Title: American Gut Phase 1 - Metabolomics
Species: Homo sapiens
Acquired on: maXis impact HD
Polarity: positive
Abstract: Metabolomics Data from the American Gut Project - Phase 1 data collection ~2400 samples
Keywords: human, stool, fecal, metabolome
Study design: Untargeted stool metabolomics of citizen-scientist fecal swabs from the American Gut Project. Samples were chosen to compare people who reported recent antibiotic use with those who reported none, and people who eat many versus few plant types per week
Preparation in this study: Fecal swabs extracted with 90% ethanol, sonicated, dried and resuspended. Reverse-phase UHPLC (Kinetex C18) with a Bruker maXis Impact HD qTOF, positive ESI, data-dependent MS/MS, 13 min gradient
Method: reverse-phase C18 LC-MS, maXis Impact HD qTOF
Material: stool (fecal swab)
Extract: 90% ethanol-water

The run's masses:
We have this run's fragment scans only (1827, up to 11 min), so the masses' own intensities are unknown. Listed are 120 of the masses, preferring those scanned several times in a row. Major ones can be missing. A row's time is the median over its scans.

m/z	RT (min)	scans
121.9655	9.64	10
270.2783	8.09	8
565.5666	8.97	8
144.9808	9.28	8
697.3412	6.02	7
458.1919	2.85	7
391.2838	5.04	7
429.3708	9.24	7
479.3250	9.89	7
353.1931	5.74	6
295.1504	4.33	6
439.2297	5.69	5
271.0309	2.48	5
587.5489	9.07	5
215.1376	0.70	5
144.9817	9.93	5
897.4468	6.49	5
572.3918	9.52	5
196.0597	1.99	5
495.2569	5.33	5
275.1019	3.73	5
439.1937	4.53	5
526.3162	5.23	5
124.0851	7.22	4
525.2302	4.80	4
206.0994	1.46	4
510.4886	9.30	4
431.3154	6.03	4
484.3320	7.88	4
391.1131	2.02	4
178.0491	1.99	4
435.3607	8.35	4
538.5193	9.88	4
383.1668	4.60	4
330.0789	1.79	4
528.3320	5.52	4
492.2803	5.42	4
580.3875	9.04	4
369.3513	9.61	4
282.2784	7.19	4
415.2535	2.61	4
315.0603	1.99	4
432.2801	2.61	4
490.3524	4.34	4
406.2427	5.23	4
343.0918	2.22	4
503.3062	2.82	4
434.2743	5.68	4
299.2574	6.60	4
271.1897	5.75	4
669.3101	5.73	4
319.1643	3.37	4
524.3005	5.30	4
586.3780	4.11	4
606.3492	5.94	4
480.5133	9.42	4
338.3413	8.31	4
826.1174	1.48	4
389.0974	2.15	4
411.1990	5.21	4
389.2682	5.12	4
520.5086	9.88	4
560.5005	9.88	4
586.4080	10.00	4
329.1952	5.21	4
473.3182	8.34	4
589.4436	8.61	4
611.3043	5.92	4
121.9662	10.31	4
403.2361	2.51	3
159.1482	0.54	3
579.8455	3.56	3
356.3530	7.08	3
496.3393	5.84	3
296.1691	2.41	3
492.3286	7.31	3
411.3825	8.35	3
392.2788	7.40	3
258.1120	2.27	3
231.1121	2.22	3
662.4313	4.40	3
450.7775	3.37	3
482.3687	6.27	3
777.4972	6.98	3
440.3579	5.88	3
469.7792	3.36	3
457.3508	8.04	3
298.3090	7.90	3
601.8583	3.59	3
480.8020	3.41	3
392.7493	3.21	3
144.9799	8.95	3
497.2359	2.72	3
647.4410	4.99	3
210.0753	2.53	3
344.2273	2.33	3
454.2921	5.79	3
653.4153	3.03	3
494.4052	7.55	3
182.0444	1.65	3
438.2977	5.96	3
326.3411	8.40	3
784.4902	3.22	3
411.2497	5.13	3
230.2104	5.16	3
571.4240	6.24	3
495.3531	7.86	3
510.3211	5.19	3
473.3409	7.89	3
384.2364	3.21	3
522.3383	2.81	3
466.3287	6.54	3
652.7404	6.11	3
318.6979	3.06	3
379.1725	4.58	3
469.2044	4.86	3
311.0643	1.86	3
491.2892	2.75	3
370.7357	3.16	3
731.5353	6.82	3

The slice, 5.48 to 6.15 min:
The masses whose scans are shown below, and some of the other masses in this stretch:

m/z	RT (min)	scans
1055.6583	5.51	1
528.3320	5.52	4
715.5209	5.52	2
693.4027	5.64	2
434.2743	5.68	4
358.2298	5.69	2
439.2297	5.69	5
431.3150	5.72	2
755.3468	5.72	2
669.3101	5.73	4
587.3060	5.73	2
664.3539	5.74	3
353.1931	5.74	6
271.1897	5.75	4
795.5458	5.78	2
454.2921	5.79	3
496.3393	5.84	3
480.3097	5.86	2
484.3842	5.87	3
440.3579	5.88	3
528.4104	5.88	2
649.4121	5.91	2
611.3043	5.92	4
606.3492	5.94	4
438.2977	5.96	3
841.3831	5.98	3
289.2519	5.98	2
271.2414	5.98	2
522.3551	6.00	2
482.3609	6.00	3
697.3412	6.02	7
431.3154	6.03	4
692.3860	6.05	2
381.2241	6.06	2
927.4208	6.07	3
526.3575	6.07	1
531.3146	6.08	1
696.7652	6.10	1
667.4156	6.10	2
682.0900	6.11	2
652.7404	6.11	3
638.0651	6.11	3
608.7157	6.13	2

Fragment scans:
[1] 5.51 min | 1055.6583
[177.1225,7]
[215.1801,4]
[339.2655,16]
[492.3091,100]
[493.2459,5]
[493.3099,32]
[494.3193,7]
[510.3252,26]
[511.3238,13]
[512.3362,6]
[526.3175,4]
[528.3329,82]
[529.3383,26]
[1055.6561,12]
The ion is C62H91N2O12+. (p = 0.92).
Fragment ions: 215.1801 = C16H23+; 492.3091 = C31H42NO4+; 493.2459 = C32H33N2O3+; 510.3252 = C24H48NO10+; 512.3362 = C31H46NO5+; 1055.6561 = C62H91N2O12+ precursor

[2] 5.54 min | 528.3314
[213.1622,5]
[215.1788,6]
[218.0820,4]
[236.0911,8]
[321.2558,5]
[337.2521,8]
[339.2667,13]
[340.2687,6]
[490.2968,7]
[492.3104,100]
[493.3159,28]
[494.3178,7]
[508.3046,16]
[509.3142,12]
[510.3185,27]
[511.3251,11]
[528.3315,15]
The ion is C31H46NO6+. (p = 1.00).
Fragment ions: 213.1622 = C16H21+; 215.1788 = C16H23+; 218.0820 = C12H12NO3+; 236.0911 = C12H14NO4+; 321.2558 = C24H33+; 337.2521 = C24H33O+; 339.2667 = C24H35O+; 492.3104 = C31H42NO4+ (loss of 2 H2O); 509.3142 = C31H43NO5+•; 510.3185 = C31H44NO5+ (loss of H2O); 511.3251 = C31H45NO5+•; 528.3315 = C31H46NO6+ precursor

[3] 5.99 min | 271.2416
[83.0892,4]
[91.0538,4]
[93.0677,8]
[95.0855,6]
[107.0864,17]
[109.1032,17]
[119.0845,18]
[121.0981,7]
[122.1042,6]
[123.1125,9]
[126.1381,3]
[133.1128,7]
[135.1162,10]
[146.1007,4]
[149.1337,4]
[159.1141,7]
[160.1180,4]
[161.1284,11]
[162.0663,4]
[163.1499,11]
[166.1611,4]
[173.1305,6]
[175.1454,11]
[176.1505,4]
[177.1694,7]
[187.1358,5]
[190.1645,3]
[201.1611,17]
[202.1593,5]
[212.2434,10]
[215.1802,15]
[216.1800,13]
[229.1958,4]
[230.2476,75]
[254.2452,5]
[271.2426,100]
Tentative composition C20H31+. Some main peaks are unassigned, so the spectrum may be mixed.

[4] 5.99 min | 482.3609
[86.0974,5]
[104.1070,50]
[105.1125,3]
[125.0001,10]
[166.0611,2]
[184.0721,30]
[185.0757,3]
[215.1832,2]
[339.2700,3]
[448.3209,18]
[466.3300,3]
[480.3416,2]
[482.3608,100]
Likely the lipid LPC O-16:0 (C24H52NO6P, [M+H]+). This scan alone may not settle the call. (p = 0.71).
Fragment ions: 104.1070 = C5H14NO+; 125.0001 = C2H6O4P+; 184.0721 = C5H15NO4P+; 466.3300 = C23H49NO6P+ (loss of CH4); 482.3608 = C24H53NO6P+ precursor

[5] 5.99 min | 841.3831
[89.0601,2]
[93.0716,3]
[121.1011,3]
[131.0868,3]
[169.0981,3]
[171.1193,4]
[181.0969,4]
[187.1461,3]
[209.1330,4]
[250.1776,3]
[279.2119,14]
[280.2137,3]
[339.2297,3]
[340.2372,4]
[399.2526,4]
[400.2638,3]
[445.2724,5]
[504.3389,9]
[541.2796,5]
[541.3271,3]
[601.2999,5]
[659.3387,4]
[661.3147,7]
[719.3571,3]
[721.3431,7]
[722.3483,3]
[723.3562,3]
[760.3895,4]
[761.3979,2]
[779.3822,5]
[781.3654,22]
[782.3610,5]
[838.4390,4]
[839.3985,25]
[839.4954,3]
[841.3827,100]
Tentative composition C39H62NaO18+. This ion alone may not settle the call. (p = 0.72).
Fragment ions: 89.0601 = C4H9O2+; 121.1011 = C9H13+; 209.1330 = C16H17+; 279.2119 = C21H27+; 399.2526 = C25H35O4+; 504.3389 = C28H49NaO6+•; 541.2796 = C22H46NaO13+; 541.3271 = C36H45O4+; 661.3147 = C33H50NaO12+; 719.3571 = C36H56NaO13+; 760.3895 = C37H60O16+•; 761.3979 = C37H61O16+ (loss of C2HNaO2); 779.3822 = C38H60NaO15+ (loss of CH2O3); 781.3654 = C39H57O16+; 841.3827 = C39H62NaO18+ precursor

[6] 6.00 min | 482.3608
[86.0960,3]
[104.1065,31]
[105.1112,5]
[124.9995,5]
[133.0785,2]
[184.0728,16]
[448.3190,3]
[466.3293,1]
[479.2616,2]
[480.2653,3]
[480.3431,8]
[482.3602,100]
C24H52NO6P, [M+H]+: LPC O-16:0 or an isomer (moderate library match). Branching and the place of the chain on the backbone are not determined.
Fragment ions: 86.0960 = C5H12N+; 104.1065 = C5H14NO+; 124.9995 = C2H6O4P+; 184.0728 = C5H15NO4P+; 482.3602 = C24H53NO6P+ precursor

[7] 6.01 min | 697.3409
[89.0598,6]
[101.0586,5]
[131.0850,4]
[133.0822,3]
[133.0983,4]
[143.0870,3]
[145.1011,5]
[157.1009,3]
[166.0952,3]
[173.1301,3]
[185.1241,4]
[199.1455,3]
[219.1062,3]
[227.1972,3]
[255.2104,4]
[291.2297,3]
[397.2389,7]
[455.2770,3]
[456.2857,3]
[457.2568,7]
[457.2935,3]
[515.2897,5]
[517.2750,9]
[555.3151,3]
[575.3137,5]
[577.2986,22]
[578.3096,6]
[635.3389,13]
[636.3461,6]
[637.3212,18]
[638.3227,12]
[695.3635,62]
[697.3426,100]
Tentative composition C33H54NaO14+. This scan alone may not settle the call. (p = 0.76).
Fragment ions: 89.0598 = C4H9O2+; 101.0586 = C5H9O2+; 131.0850 = C10H11+; 145.1011 = C11H13+; 157.1009 = C12H13+; 255.2104 = C19H27+; 455.2770 = C26H40NaO5+; 457.2568 = C25H38NaO6+; 517.2750 = C27H42NaO8+; 635.3389 = C32H52NaO11+ (loss of CH2O3); 638.3227 = C31H51NaO12+•; 697.3426 = C33H54NaO14+ precursor

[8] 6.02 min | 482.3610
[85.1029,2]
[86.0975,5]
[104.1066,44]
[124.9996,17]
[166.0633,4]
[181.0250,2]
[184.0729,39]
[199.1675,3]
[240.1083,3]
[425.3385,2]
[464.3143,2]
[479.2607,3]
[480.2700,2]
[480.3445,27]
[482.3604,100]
Likely the lipid LPC O-16:0 (C24H52NO6P, [M+H]+). (p = 0.72).
Fragment ions: 104.1066 = C5H14NO+; 124.9996 = C2H6O4P+; 166.0633 = C5H13NO3P+; 181.0250 = C5H10O5P+; 184.0729 = C5H15NO4P+; 425.3385 = C22H50O5P+ (loss of C2H3NO); 482.3604 = C24H53NO6P+ precursor

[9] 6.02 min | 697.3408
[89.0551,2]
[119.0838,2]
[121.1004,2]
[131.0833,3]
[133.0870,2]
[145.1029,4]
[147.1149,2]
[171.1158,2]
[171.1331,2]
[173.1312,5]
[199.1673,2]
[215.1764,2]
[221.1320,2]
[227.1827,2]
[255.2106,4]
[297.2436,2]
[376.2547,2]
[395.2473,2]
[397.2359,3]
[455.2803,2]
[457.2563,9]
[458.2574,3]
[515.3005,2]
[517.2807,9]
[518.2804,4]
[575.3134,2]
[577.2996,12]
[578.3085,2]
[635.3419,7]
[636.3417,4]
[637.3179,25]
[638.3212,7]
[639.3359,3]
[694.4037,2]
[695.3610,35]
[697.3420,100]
Tentative composition C33H54NaO14+. This scan alone may not settle the call.

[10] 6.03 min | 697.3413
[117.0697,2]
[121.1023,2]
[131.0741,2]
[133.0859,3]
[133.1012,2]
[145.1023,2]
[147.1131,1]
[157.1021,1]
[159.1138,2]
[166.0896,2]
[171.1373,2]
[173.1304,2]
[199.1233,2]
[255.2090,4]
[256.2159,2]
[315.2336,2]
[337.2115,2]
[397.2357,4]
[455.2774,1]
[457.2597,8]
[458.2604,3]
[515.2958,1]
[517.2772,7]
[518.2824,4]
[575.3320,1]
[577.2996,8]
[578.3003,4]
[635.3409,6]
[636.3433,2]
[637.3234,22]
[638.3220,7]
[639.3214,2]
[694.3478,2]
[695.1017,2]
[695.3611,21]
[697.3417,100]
Tentative composition C33H54NaO14+. This scan alone may not settle the call. (p = 0.76).
Fragment ions: 117.0697 = C9H9+; 133.0859 = C6H13O3+; 133.1012 = C10H13+; 171.1373 = C10H19O2+; 337.2115 = C21H30NaO2+; 397.2357 = C23H34NaO4+; 455.2774 = C26H40NaO5+; 515.2958 = C28H44NaO7+; 517.2772 = C27H42NaO8+; 518.2824 = C27H43NaO8+•; 635.3409 = C32H52NaO11+ (loss of CH2O3); 637.3234 = C33H49O12+; 697.3417 = C33H54NaO14+ precursor

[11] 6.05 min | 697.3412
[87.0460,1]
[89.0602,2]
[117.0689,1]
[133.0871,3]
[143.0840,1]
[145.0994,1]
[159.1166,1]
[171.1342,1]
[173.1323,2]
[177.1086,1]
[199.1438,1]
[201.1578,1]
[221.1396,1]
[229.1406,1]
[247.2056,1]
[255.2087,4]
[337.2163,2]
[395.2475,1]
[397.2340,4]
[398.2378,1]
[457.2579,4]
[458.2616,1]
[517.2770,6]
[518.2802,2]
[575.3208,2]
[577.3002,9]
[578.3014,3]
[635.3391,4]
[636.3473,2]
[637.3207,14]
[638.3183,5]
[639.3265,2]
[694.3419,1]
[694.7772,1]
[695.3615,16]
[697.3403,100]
Tentative composition C33H54NaO14+. This scan alone may not settle the call. (p = 0.76).
Fragment ions: 89.0602 = C4H9O2+; 117.0689 = C9H9+; 159.1166 = C12H15+; 173.1323 = C13H17+; 229.1406 = C10H22NaO4+; 247.2056 = C17H27O+; 337.2163 = C23H29O2+; 397.2340 = C23H34NaO4+; 457.2579 = C25H38NaO6+; 517.2770 = C27H42NaO8+; 635.3391 = C32H52NaO11+ (loss of CH2O3); 636.3473 = C32H53NaO11+•; 697.3403 = C33H54NaO14+ precursor

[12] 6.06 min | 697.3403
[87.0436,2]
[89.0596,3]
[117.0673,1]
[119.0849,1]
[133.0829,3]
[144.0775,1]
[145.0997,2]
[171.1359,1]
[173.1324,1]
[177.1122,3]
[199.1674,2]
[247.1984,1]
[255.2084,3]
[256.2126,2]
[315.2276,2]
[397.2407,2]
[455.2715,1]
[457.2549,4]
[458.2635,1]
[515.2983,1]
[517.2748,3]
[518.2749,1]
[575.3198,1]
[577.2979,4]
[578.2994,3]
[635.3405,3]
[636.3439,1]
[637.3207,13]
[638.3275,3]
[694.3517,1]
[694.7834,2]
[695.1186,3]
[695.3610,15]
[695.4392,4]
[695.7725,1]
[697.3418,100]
Tentative composition C33H54NaO14+. This scan alone may not settle the call. (p = 0.76).
Fragment ions: 87.0436 = C4H7O2+; 89.0596 = C4H9O2+; 119.0849 = C9H11+; 173.1324 = C13H17+; 315.2276 = C19H32NaO2+; 397.2407 = C18H37O9+; 457.2549 = C25H38NaO6+; 517.2748 = C27H42NaO8+; 635.3405 = C32H52NaO11+ (loss of CH2O3); 697.3418 = C33H54NaO14+ precursor

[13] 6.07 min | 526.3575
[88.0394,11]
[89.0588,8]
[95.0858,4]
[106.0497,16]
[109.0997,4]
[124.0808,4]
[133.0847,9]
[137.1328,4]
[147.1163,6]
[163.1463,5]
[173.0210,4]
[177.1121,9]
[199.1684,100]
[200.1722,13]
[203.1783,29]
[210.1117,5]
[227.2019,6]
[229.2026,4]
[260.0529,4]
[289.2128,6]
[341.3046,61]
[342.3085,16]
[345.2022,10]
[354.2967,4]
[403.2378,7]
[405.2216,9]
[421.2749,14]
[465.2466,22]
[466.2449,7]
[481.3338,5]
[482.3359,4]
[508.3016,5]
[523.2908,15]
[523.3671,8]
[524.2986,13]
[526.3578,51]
Tentative formulas, best first: C29H52NO5S+ 0.09. Fragments with one fitting formula: 147.1163 C11H15+, 106.0497 C3H8NO3+, 89.0588 C4H9O2+, 88.0394 C3H6NO2+.

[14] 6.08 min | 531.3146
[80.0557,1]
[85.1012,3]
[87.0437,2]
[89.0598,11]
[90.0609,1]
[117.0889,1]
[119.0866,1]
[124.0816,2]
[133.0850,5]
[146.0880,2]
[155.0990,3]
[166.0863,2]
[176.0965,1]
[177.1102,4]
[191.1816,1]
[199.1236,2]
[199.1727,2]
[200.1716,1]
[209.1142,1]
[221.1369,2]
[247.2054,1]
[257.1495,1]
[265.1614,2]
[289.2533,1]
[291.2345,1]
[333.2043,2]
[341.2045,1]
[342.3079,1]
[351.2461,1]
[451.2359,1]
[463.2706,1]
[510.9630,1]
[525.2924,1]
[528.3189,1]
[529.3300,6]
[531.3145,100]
Tentative composition C27H47O10+. This scan alone may not settle the call.

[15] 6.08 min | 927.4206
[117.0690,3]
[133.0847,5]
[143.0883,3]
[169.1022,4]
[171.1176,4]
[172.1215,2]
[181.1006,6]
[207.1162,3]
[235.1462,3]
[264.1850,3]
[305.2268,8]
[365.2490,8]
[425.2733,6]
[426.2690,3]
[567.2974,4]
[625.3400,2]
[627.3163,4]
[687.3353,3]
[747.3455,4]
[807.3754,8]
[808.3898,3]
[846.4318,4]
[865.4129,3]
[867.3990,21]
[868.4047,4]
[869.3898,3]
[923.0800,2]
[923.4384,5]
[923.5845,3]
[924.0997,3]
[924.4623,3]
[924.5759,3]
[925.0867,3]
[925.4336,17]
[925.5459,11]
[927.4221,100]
Tentative composition C43H68NaO20+. This scan alone may not settle the call. (p = 0.76).
Fragment ions: 117.0690 = C9H9+; 133.0847 = C6H13O3+; 181.1006 = C14H13+; 207.1162 = C16H15+; 305.2268 = C23H29+; 365.2490 = C25H33O2+; 425.2733 = C20H41O9+; 687.3353 = C35H52NaO12+; 747.3455 = C35H55O17+; 808.3898 = C41H60O16+•; 865.4129 = C42H66NaO17+ (loss of CH2O3); 927.4221 = C43H68NaO20+ precursor

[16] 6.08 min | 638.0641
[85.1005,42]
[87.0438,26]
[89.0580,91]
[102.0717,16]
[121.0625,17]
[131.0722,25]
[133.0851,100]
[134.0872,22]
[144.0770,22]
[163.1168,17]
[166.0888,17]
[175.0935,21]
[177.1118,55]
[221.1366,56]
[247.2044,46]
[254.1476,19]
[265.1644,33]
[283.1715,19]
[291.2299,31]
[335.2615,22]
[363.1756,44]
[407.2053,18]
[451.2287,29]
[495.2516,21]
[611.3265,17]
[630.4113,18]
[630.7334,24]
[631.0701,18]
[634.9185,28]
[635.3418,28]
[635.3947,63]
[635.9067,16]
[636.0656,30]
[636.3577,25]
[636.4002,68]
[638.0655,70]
Fragments with one fitting formula: 87.0438 C4H7O2+, 85.1005 C6H13+.

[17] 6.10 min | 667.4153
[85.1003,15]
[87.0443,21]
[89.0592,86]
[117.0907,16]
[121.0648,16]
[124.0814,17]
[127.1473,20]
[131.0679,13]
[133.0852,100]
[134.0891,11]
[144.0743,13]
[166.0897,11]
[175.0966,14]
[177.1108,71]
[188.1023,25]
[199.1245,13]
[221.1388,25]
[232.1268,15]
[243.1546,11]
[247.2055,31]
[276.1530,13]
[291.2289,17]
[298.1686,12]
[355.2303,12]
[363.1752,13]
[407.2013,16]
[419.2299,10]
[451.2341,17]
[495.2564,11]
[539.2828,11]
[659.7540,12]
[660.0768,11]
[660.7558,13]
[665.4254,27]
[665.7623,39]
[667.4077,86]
Fragments with one fitting formula: 127.1473 C9H19+, 121.0648 C8H9O+, 89.0592 C4H9O2+, 87.0443 C4H7O2+, 85.1003 C6H13+. Possible markers: 89.0592 (polyethylene glycol unit).

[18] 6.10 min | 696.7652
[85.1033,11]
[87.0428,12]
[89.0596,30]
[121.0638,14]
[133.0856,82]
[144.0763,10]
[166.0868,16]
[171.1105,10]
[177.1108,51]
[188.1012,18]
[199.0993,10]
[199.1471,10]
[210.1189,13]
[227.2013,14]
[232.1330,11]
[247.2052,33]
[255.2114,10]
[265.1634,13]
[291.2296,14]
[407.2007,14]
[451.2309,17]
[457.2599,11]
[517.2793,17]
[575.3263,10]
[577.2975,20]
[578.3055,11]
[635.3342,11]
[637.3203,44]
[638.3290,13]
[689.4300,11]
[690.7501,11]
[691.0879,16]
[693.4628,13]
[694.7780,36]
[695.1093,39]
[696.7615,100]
Fragments with one fitting formula: 166.0868 C9H12NO2+, 89.0596 C4H9O2+. Possible markers: 89.0596 (polyethylene glycol unit).

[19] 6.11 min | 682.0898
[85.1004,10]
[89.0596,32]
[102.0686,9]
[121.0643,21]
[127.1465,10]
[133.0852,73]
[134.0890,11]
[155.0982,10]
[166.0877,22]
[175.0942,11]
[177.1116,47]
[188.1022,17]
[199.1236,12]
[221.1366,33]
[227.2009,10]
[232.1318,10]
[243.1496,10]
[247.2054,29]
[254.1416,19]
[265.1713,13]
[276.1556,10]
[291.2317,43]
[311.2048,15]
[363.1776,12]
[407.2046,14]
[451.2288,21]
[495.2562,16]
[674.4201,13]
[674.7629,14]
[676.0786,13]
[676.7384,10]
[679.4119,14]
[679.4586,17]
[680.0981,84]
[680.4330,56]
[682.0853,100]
Fragments with one fitting formula: 89.0596 C4H9O2+, 85.1004 C6H13+. Possible markers: 89.0596 (polyethylene glycol unit).

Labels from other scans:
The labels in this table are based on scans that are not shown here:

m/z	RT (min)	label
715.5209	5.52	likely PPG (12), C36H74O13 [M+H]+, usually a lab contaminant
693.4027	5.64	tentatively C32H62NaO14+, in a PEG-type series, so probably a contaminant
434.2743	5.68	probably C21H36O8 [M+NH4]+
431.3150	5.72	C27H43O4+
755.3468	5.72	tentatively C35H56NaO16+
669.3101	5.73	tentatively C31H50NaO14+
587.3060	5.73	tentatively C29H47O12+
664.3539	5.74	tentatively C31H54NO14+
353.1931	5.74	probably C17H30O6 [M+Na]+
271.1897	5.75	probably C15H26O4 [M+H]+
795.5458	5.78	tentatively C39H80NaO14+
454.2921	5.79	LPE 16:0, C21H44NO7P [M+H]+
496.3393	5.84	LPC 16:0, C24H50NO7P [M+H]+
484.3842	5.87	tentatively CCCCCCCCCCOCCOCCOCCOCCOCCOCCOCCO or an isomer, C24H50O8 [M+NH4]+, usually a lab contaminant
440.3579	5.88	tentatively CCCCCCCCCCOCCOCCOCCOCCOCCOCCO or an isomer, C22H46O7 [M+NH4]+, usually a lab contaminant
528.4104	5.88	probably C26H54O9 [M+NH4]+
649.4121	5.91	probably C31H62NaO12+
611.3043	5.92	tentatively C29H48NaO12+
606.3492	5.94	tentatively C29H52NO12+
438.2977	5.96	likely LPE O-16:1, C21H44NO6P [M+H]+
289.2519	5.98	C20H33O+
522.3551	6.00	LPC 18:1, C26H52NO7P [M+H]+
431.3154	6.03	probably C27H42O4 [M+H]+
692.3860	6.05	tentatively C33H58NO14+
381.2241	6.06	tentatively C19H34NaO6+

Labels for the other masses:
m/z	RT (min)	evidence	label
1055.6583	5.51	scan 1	C62H91N2O12+
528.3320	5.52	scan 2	C31H46NO6+
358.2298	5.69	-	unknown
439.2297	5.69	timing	probably [M+Na]+ of the molecule that gives 434.2743 (C21H36O8)
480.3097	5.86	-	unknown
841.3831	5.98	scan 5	tentatively C39H62NaO18+
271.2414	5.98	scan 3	tentatively C20H31+ (the spectrum may be mixed)
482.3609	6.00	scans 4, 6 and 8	likely LPC O-16:0, C24H52NO6P [M+H]+
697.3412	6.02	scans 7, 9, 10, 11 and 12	tentatively C33H54NaO14+
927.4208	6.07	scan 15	tentatively C43H68NaO20+
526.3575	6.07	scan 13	unknown
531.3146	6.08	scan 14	tentatively C27H47O10+
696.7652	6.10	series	likely an ethoxylated polymer, one of a series 44.026 Da apart in neutral mass
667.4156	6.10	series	likely an ethoxylated polymer, one of a series 44.026 Da apart in neutral mass
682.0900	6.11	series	likely an ethoxylated polymer, one of a series 44.026 Da apart in neutral mass
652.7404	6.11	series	likely an ethoxylated polymer, one of a series 44.026 Da apart in neutral mass
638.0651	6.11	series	likely an ethoxylated polymer, one of a series 44.026 Da apart in neutral mass
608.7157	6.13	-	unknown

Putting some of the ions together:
- At 5.68 min, 2 masses probably come from one molecule, C21H36O8: 434.2743 [M+NH4]+ and 439.2297 [M+Na]+.